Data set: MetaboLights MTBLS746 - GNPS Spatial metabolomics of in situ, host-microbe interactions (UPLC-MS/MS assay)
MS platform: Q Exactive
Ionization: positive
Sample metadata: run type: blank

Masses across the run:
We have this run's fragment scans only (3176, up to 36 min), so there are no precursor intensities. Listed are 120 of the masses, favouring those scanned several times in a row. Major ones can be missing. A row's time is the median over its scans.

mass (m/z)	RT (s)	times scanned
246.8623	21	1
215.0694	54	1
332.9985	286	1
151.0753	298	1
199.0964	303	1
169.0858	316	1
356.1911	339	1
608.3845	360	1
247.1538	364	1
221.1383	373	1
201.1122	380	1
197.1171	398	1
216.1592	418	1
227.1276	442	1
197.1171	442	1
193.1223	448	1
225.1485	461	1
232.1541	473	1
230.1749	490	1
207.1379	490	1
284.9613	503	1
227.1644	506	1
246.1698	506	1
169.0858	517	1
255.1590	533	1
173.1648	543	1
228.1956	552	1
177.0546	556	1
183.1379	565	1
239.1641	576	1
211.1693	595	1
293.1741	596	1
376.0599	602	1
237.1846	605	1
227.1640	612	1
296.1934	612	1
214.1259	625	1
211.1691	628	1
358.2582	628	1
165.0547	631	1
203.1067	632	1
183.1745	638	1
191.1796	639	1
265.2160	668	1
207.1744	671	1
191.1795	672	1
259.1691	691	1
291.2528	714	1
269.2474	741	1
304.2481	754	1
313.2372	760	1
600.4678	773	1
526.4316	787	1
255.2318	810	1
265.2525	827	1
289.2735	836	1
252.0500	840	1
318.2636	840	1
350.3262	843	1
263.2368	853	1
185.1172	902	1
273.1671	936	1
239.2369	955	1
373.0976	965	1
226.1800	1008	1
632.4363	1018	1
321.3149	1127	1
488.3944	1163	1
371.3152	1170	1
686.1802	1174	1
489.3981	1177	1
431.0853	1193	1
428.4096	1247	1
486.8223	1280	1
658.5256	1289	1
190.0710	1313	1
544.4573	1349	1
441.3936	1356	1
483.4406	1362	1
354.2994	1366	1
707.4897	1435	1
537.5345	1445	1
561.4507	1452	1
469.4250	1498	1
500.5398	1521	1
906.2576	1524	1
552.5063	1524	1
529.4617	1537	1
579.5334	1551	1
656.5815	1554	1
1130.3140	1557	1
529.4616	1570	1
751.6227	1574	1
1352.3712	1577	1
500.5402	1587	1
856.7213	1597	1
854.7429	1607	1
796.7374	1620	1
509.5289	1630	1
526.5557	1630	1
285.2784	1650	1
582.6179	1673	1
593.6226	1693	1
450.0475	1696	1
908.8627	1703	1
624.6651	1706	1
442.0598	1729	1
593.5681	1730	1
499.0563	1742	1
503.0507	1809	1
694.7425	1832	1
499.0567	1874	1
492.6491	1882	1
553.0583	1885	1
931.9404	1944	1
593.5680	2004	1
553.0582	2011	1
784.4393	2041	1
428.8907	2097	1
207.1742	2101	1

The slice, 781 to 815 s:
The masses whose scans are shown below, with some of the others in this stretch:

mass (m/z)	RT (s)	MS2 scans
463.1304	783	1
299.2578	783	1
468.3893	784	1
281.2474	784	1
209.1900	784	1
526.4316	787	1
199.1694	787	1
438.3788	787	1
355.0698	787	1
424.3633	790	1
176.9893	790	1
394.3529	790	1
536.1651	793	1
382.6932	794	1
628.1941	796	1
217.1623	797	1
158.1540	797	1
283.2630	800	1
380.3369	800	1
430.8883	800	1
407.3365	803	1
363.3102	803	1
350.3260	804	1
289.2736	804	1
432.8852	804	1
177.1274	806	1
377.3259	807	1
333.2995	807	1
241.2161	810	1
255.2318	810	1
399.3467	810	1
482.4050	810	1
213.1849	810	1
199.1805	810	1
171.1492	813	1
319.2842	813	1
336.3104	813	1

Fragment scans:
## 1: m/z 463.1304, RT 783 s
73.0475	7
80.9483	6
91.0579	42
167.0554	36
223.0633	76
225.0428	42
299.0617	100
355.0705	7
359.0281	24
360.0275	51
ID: Reads as siloxane background ion.

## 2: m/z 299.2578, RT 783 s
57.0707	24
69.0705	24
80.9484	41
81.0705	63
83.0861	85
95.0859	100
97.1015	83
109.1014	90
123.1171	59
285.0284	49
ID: The ion is C18H35O3+. Likely class: Fatty Acyls.
Peak assignments: 123.1171 = C9H15+ | 109.1014 = C8H13+ | 97.1015 = C7H13+ | 95.0859 = C7H11+ | 83.0861 = C6H11+ | 81.0705 = C6H9+ | 69.0705 = C5H9+ | 57.0707 = C4H9+

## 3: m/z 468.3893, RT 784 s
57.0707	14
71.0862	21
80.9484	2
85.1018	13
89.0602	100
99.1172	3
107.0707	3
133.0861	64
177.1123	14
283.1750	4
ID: Tentatively Hexaethylene glycol monododecyl ether, CCCCCCCCCCCCOCCOCCOCCOCCOCCOCCO or a related isomer (C24H50O7, [M+NH4]+).
Structure candidates for C24H50O7 [M+NH4]+, most likely first: 0.34 Hexaethylene glycol monododecyl ether, CCCCCCCCCCCCOCCOCCOCCOCCOCCOCCO | 0.66 none of these
Peak assignments: 85.1018 = C6H13+ | 71.0862 = C5H11+ | 57.0707 = C4H9+

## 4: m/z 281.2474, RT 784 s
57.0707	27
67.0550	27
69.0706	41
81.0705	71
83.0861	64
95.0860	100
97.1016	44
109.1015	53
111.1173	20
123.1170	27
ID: The ion is C18H33O2+.
Peak assignments: 123.1170 = C9H15+ | 111.1173 = C8H15+ | 109.1015 = C8H13+ | 97.1016 = C7H13+ | 95.0860 = C7H11+ | 83.0861 = C6H11+ | 81.0705 = C6H9+ | 69.0706 = C5H9+ | 67.0550 = C5H7+ | 57.0707 = C4H9+

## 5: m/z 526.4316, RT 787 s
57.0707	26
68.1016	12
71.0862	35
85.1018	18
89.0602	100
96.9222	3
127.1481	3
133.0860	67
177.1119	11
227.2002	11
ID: Tentatively CCCCCCCCCCCCCOCCOCCOCCOCCOCCOCCOCCO or a related isomer (C27H56O8, [M+NH4]+). Likely class: Organooxygen compounds.
Peak assignments: 227.2002 = C14H27O2+ | 85.1018 = C6H13+ | 71.0862 = C5H11+ | 57.0707 = C4H9+

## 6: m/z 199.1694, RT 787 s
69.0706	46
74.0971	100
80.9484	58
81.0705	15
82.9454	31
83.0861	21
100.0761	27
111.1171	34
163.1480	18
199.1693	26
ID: C12H23O2+; most likely C12H22O2 as [M+H]+. No structure assigned.

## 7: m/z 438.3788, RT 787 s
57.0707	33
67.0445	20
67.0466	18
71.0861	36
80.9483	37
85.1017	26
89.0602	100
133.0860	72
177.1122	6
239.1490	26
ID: C23H52NO6+; most likely C23H48O6 as [M+NH4]+. No structure assigned. Likely class: Organooxygen compounds.
Peak assignments: 239.1490 = C10H23O6+ | 85.1017 = C6H13+ | 71.0861 = C5H11+ | 57.0707 = C4H9+

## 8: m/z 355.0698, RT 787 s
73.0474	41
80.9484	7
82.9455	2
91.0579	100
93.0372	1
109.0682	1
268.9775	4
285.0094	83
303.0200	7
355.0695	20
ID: Reads as siloxane background ion.

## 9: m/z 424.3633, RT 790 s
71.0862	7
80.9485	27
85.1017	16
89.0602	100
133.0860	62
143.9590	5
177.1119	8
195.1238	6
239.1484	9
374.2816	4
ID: [M+NH4]+ of C22H46O6; probably Laureth-5, CCCCCCCCCCCCOCCOCCOCCOCCOCCO or a near isomer. Likely class: Organooxygen compounds.
Structure candidates for C22H46O6 [M+NH4]+, most likely first: 0.41 Laureth-5, CCCCCCCCCCCCOCCOCCOCCOCCOCCO | 0.07 CCCCCC(C)CCCCCOCCOCCOCCOCCOCCO | 0.06 CCCCCCCCC(C)CCOCCOCCOCCOCCOCCO | 0.03 CCCCCCC(C)CCCCOCCOCCOCCOCCOCCO | 0.43 none of these
Peak assignments: 195.1238 = C8H19O5+ | 85.1017 = C6H13+ | 71.0862 = C5H11+

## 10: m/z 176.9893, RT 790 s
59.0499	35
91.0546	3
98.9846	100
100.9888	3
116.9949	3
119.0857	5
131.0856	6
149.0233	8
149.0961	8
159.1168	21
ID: Not annotated.

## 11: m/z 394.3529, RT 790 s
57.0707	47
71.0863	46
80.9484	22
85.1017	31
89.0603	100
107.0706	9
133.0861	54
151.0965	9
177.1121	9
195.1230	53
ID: Small ions: 133.0861 C6H13O3+, 107.0706 C4H11O3+, 89.0603 C4H9O2+, 85.1017 C6H13+, 71.0863 C5H11+, 57.0707 C4H9+. Often a marker: 133.0861 (polyethylene glycol unit), 89.0603 (polyethylene glycol unit); isomers are possible.

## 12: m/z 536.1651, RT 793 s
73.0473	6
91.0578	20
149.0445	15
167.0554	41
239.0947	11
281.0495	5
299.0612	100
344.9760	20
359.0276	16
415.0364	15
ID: Reads as siloxane background ion.

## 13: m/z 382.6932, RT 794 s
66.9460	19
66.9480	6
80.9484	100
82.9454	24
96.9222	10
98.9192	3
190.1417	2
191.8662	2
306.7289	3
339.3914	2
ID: Reads as inorganic or metal-containing ion.

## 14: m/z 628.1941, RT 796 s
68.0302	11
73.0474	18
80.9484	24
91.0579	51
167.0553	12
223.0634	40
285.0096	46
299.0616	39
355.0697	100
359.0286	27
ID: Reads as siloxane background ion.

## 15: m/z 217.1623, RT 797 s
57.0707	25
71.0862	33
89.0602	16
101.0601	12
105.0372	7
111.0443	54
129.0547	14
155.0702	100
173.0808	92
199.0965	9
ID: Small ions: 71.0862 C5H11+, 57.0707 C4H9+.

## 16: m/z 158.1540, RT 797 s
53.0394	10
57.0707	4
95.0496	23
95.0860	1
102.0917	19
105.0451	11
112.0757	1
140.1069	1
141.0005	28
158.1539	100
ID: C9H20NO+; most likely C9H19NO as [M+H]+. No structure assigned.

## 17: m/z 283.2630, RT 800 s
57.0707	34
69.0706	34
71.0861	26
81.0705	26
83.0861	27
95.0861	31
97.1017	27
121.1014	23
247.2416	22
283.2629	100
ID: C18H35O2+; most likely C18H34O2 as [M+H]+. No structure assigned.
Peak assignments: 283.2629 = C18H35O2+ (precursor) | 247.2416 = C18H31+ (2 H2O lost) | 121.1014 = C9H13+ | 97.1017 = C7H13+ | 95.0861 = C7H11+ | 83.0861 = C6H11+ | 81.0705 = C6H9+ | 71.0861 = C5H11+ | 69.0706 = C5H9+ | 57.0707 = C4H9+

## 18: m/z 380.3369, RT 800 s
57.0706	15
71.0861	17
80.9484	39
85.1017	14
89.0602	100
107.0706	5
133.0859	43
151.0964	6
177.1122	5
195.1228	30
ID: Tentatively 3,6,9,12-Tetraoxatetracosan-1-ol, CCCCCCCCCCCCOCCOCCOCCOCCO or a related isomer (C20H42O5, [M+NH4]+). Likely class: Organooxygen compounds.
Peak assignments: 195.1228 = C8H19O5+ | 151.0964 = C6H15O4+ | 107.0706 = C4H11O3+ | 85.1017 = C6H13+ | 71.0861 = C5H11+ | 57.0706 = C4H9+

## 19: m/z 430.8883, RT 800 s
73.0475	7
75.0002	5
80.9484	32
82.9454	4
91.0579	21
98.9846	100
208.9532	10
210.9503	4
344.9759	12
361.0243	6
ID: Reads as inorganic or metal-containing ion.

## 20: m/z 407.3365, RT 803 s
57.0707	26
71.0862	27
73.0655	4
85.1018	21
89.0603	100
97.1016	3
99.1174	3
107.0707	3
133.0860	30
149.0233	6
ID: C22H46O6, seen as [M+H]+. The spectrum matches Laureth-5, CCCCCCCCCCCCOCCOCCOCCOCCOCCO (MSI level 2). Chain, branch and double-bond positions are not determined.
Peak assignments: 99.1174 = C7H15+ | 97.1016 = C7H13+ | 85.1018 = C6H13+ | 73.0655 = C4H9O+ | 71.0862 = C5H11+ | 57.0707 = C4H9+

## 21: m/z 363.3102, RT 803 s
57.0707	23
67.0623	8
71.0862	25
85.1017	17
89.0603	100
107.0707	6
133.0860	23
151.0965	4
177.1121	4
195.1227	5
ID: Comes out with scan 18, and together they fit one molecule, C20H42O5, as [M+NH4]+ there and [M+H]+ here. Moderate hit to 3,6,9,12-Tetraoxatetracosan-1-ol, CCCCCCCCCCCCOCCOCCOCCOCCO; C20H42O5 as [M+H]+. The formula is firmer than the structure. Chain, branch and double-bond positions are not determined.
Peak assignments: 195.1227 = C8H19O5+ | 151.0965 = C6H15O4+ | 107.0707 = C4H11O3+ | 85.1017 = C6H13+ | 71.0862 = C5H11+ | 57.0707 = C4H9+

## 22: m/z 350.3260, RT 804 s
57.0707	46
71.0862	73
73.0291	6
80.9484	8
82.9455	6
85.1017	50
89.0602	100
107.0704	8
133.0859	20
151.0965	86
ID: Tentatively 2-[2-(2-tridecoxyethoxy)ethoxy]ethanol, CCCCCCCCCCCCCOCCOCCOCCO or a related isomer (C19H40O4, [M+NH4]+).
Structure candidates for C19H40O4 [M+NH4]+, most likely first: 0.35 2-[2-(2-tridecoxyethoxy)ethoxy]ethanol, CCCCCCCCCCCCCOCCOCCOCCO | 0.07 2-[2-[2-(11-methyldodecoxy)ethoxy]ethoxy]ethanol, CC(C)CCCCCCCCCCOCCOCCOCCO | 0.58 none of these
Peak assignments: 151.0965 = C6H15O4+ | 107.0704 = C4H11O3+ | 85.1017 = C6H13+ | 73.0291 = C3H5O2+ | 71.0862 = C5H11+ | 57.0707 = C4H9+

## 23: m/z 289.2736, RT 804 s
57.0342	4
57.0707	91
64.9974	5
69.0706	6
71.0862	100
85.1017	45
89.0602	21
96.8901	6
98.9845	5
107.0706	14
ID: C17H37O3+; most likely C17H36O3 as [M+H]+. No structure assigned. Likely class: Organooxygen compounds.
Structure candidates for C17H36O3 [M+H]+, most likely first: 0.27 2-(2-tridecoxyethoxy)ethanol, CCCCCCCCCCCCCOCCOCCO | 0.73 none of these
Peak assignments: 107.0706 = C4H11O3+ | 85.1017 = C6H13+ | 71.0862 = C5H11+ | 69.0706 = C5H9+ | 57.0707 = C4H9+ | 57.0342 = C3H5O+

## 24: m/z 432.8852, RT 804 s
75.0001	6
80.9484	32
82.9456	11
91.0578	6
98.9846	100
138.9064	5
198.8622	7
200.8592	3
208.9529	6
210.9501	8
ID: Reads as inorganic or metal-containing ion.

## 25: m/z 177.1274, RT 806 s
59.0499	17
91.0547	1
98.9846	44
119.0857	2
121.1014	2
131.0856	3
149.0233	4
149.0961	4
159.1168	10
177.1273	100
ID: The ion is C12H17O+.

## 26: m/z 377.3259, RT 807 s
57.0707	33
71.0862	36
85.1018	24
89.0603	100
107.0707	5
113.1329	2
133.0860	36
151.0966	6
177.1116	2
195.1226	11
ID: Tentatively 2-[2-[2-(2-tridecoxyethoxy)ethoxy]ethoxy]ethanol, CCCCCCCCCCCCCOCCOCCOCCOCCO or a related isomer (C21H44O5, [M+H]+). Likely class: Organooxygen compounds.
Structure candidates for C21H44O5 [M+H]+, most likely first: 0.35 2-[2-[2-(2-tridecoxyethoxy)ethoxy]ethoxy]ethanol, CCCCCCCCCCCCCOCCOCCOCCOCCO | 0.65 none of these
Peak assignments: 195.1226 = C8H19O5+ | 151.0966 = C6H15O4+ | 107.0707 = C4H11O3+ | 85.1018 = C6H13+ | 71.0862 = C5H11+ | 57.0707 = C4H9+

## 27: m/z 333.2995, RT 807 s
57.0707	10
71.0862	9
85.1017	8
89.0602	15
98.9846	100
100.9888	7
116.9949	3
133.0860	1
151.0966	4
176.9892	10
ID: Comes out with scan 22, and the two masses fit one molecule, C19H40O4, as [M+NH4]+ there and [M+H]+ here. That would make the ion C19H41O4+.

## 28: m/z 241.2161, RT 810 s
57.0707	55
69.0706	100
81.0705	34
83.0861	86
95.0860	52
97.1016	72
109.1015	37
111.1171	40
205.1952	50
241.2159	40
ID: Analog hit: 16-hydroxypalmitic acid | O=C(O)CCCCCCCCCCCCCCCO | [M+H-H2O]+ | delta -14.0157 | -CH2. That gives C15H29O2+.
Peak assignments: 241.2159 = C15H29O2+ (precursor) | 205.1952 = C15H25+ (2 H2O lost) | 111.1171 = C8H15+ | 109.1015 = C8H13+ | 97.1016 = C7H13+ | 95.0860 = C7H11+ | 83.0861 = C6H11+ | 81.0705 = C6H9+ | 69.0706 = C5H9+ | 57.0707 = C4H9+

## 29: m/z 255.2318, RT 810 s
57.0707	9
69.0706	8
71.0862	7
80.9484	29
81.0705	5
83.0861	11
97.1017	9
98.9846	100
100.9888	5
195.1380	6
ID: The ion is C16H31O2+. Much of the strong signal is not assigned to this ion.

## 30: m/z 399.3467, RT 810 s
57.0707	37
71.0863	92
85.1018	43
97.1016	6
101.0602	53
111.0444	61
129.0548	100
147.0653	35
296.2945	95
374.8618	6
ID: C24H47O4+; most likely C24H46O4 as [M+H]+. No structure assigned. Likely class: Fatty Acyls.
Structure candidates for C24H46O4 [M+H]+, most likely first: 0.16 bis(7-methyloctyl) hexanedioate, CC(C)CCCCCCOC(=O)CCCCC(=O)OCCCCCCC(C)C | 0.03 dinonyl hexanedioate, CCCCCCCCCOC(=O)CCCCC(=O)OCCCCCCCCC | 0.81 none of these
Peak assignments: 147.0653 = C6H11O4+ | 129.0548 = C6H9O3+ | 111.0444 = C6H7O2+ | 101.0602 = C5H9O2+ | 97.1016 = C7H13+ | 85.1018 = C6H13+ | 71.0863 = C5H11+ | 57.0707 = C4H9+

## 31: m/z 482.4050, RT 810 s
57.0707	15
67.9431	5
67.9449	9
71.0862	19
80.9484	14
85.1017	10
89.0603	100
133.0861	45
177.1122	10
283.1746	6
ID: C25H56NO7+; most likely C25H52O7 as [M+NH4]+. No structure assigned.
Peak assignments: 85.1017 = C6H13+ | 71.0862 = C5H11+ | 57.0707 = C4H9+

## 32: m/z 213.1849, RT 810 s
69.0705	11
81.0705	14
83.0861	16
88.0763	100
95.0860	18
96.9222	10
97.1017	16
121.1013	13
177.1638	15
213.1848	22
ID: The ion is C13H25O2+.

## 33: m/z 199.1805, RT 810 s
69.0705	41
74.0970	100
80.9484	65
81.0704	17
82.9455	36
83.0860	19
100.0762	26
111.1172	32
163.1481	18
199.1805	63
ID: Ion formula probably C11H23N2O+. This spectrum alone may not be enough to confirm it.
Structure candidates for C11H22N2O [M+H]+, most likely first: 0.10 3-cyclohexyl-1,1-diethylurea, CCN(CC)C(=O)NC1CCCCC1 | 0.90 none of these
Peak assignments: 199.1805 = C11H23N2O+ (precursor) | 111.1172 = C8H15+ (C3H8N2O lost) | 100.0762 = C5H10NO+ (C6H13N lost) | 83.0860 = C6H11+ | 81.0704 = C6H9+ | 74.0970 = C4H12N+ | 69.0705 = C5H9+

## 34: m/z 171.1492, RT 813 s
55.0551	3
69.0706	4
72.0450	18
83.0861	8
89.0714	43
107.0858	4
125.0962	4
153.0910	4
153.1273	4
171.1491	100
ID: Tentatively 3-Cyclohexyl-1,1-dimethylurea, CN(C)C(=O)NC1CCCCC1 or a related isomer (C9H18N2O, [M+H]+).
Structure candidates for C9H18N2O [M+H]+, most likely first: 0.31 3-Cyclohexyl-1,1-dimethylurea, CN(C)C(=O)NC1CCCCC1 | 0.69 none of these
Peak assignments: 171.1491 = C9H19N2O+ (precursor) | 125.0962 = C8H13O+ (CH6N2 lost) | 107.0858 = C8H11+ | 89.0714 = C3H9N2O+ (C6H10 lost) | 83.0861 = C6H11+ (C3H8N2O lost) | 72.0450 = C3H6NO+ (C6H13N lost) | 69.0706 = C5H9+ | 55.0551 = C4H7+

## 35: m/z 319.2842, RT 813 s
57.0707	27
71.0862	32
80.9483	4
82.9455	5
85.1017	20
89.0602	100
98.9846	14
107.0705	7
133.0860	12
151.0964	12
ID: C18H39O4+; most likely C18H38O4 as [M+H]+. No structure assigned. Likely class: Organooxygen compounds.
Peak assignments: 151.0964 = C6H15O4+ | 107.0705 = C4H11O3+ | 85.1017 = C6H13+ | 71.0862 = C5H11+ | 57.0707 = C4H9+

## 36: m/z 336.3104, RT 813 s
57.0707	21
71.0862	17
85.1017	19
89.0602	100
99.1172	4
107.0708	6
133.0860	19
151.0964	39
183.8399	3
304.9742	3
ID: Appears at about the same time as scan 35, and together they fit one molecule, C18H38O4, as [M+H]+ there and [M+NH4]+ here. Triethylene Glycol Monododecyl Ether, CCCCCCCCCCCCOCCOCCOCCO or a close isomer (C18H38O4, [M+NH4]+). Likely class: Organooxygen compounds.
Structure candidates for C18H38O4 [M+NH4]+, most likely first: 0.46 Triethylene Glycol Monododecyl Ether, CCCCCCCCCCCCOCCOCCOCCO | 0.03 2-[2-[2-(10-methylundecoxy)ethoxy]ethoxy]ethanol, CC(C)CCCCCCCCCOCCOCCOCCO | 0.51 none of these
Peak assignments: 151.0964 = C6H15O4+ | 107.0708 = C4H11O3+ | 85.1017 = C6H13+ | 71.0862 = C5H11+ | 57.0707 = C4H9+

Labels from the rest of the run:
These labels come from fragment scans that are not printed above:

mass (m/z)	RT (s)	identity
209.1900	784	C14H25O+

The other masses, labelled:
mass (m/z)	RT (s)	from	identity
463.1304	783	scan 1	probably a siloxane background ion
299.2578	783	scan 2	C18H35O3+
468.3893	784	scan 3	tentatively Hexaethylene glycol monododecyl ether or an isomer, C24H50O7 [M+NH4]+, usually a lab contaminant
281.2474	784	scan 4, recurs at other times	C18H33O2+ (perhaps background, or a peak's tail)
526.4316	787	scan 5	tentatively CCCCCCCCCCCCCOCCOCCOCCOCCOCCOCCOCCO or an isomer, C27H56O8 [M+NH4]+, usually a lab contaminant
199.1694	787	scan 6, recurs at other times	probably C12H22O2 [M+H]+ (perhaps background, or a peak's tail)
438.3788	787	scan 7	probably C23H48O6 [M+NH4]+, in a PEG-type series, so probably a contaminant
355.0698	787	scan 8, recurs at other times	probably a siloxane background ion (perhaps background, or a peak's tail)
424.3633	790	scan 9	likely Laureth-5 or an isomer, C22H46O6 [M+NH4]+, usually a lab contaminant
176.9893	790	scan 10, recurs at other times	unknown (perhaps background, or a peak's tail)
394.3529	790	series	probably an ethoxylated polymer, in a series 44.026 Da apart in neutral mass
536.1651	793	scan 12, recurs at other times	probably a siloxane background ion (perhaps background, or a peak's tail)
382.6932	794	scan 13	probably an inorganic or metal-containing ion
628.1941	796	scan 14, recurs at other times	probably a siloxane background ion (perhaps background, or a peak's tail)
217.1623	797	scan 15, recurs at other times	unknown (perhaps background, or a peak's tail)
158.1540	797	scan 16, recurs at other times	probably C9H19NO [M+H]+ (perhaps background, or a peak's tail)
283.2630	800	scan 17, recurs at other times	probably C18H34O2 [M+H]+ (perhaps background, or a peak's tail)
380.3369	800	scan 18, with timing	probably [M+NH4]+ of the molecule that gives 363.3102 (tentatively 3,6,9,12-Tetraoxatetracosan-1-ol or an isomer), usually a lab contaminant
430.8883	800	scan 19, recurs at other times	probably an inorganic or metal-containing ion (perhaps background, or a peak's tail)
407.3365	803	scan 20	putatively Laureth-5 or an isomer, C22H46O6 [M+H]+, usually a lab contaminant
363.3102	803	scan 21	tentatively 3,6,9,12-Tetraoxatetracosan-1-ol or an isomer, C20H42O5 [M+H]+, usually a lab contaminant
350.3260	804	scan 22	tentatively 2-[2-(2-tridecoxyethoxy)ethoxy]ethanol or an isomer, C19H40O4 [M+NH4]+, usually a lab contaminant
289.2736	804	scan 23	probably C17H36O3 [M+H]+
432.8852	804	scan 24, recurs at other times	probably an inorganic or metal-containing ion (perhaps background, or a peak's tail)
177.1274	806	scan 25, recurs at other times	probably C12H17O+ (perhaps background, or a peak's tail)
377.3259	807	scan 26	tentatively 2-[2-[2-(2-tridecoxyethoxy)ethoxy]ethoxy]ethanol or an isomer, C21H44O5 [M+H]+, usually a lab contaminant
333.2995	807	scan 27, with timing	probably [M+H]+ of the molecule that gives 350.3260 (tentatively 2-[2-(2-tridecoxyethoxy)ethoxy]ethanol or an isomer), usually a lab contaminant
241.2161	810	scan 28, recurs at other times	C15H29O2+ (perhaps background, or a peak's tail)
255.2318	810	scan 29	probably C16H31O2+ (the spectrum may be mixed)
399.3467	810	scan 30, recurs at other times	probably C24H46O4 [M+H]+ (perhaps background, or a peak's tail)
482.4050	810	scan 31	probably C25H52O7 [M+NH4]+, in a PEG-type series, so probably a contaminant
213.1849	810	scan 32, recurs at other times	probably C13H25O2+ (perhaps background, or a peak's tail)
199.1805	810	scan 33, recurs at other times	tentatively C11H23N2O+ (perhaps background, or a peak's tail)
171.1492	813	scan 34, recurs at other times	tentatively 3-Cyclohexyl-1,1-dimethylurea or an isomer, C9H18N2O [M+H]+ (perhaps background, or a peak's tail)
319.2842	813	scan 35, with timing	probably [M+H]+ of the molecule that gives 336.3104 (Triethylene Glycol Monododecyl Ether or an isomer), usually a lab contaminant
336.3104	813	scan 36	Triethylene Glycol Monododecyl Ether or an isomer, C18H38O4 [M+NH4]+, usually a lab contaminant

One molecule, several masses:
- At 803 s, 2 masses probably come from one molecule, tentatively 3,6,9,12-Tetraoxatetracosan-1-ol or an isomer (C20H42O5), usually a lab contaminant: 363.3102 [M+H]+ and 380.3369 [M+NH4]+.
- At 804 s, 2 masses probably come from one molecule, tentatively 2-[2-(2-tridecoxyethoxy)ethoxy]ethanol or an isomer (C19H40O4), usually a lab contaminant: 350.3260 [M+NH4]+ and 333.2995 [M+H]+.
- At 813 s, 2 masses probably come from one molecule, Triethylene Glycol Monododecyl Ether or an isomer (C18H38O4), usually a lab contaminant: 336.3104 [M+NH4]+ and 319.2842 [M+H]+.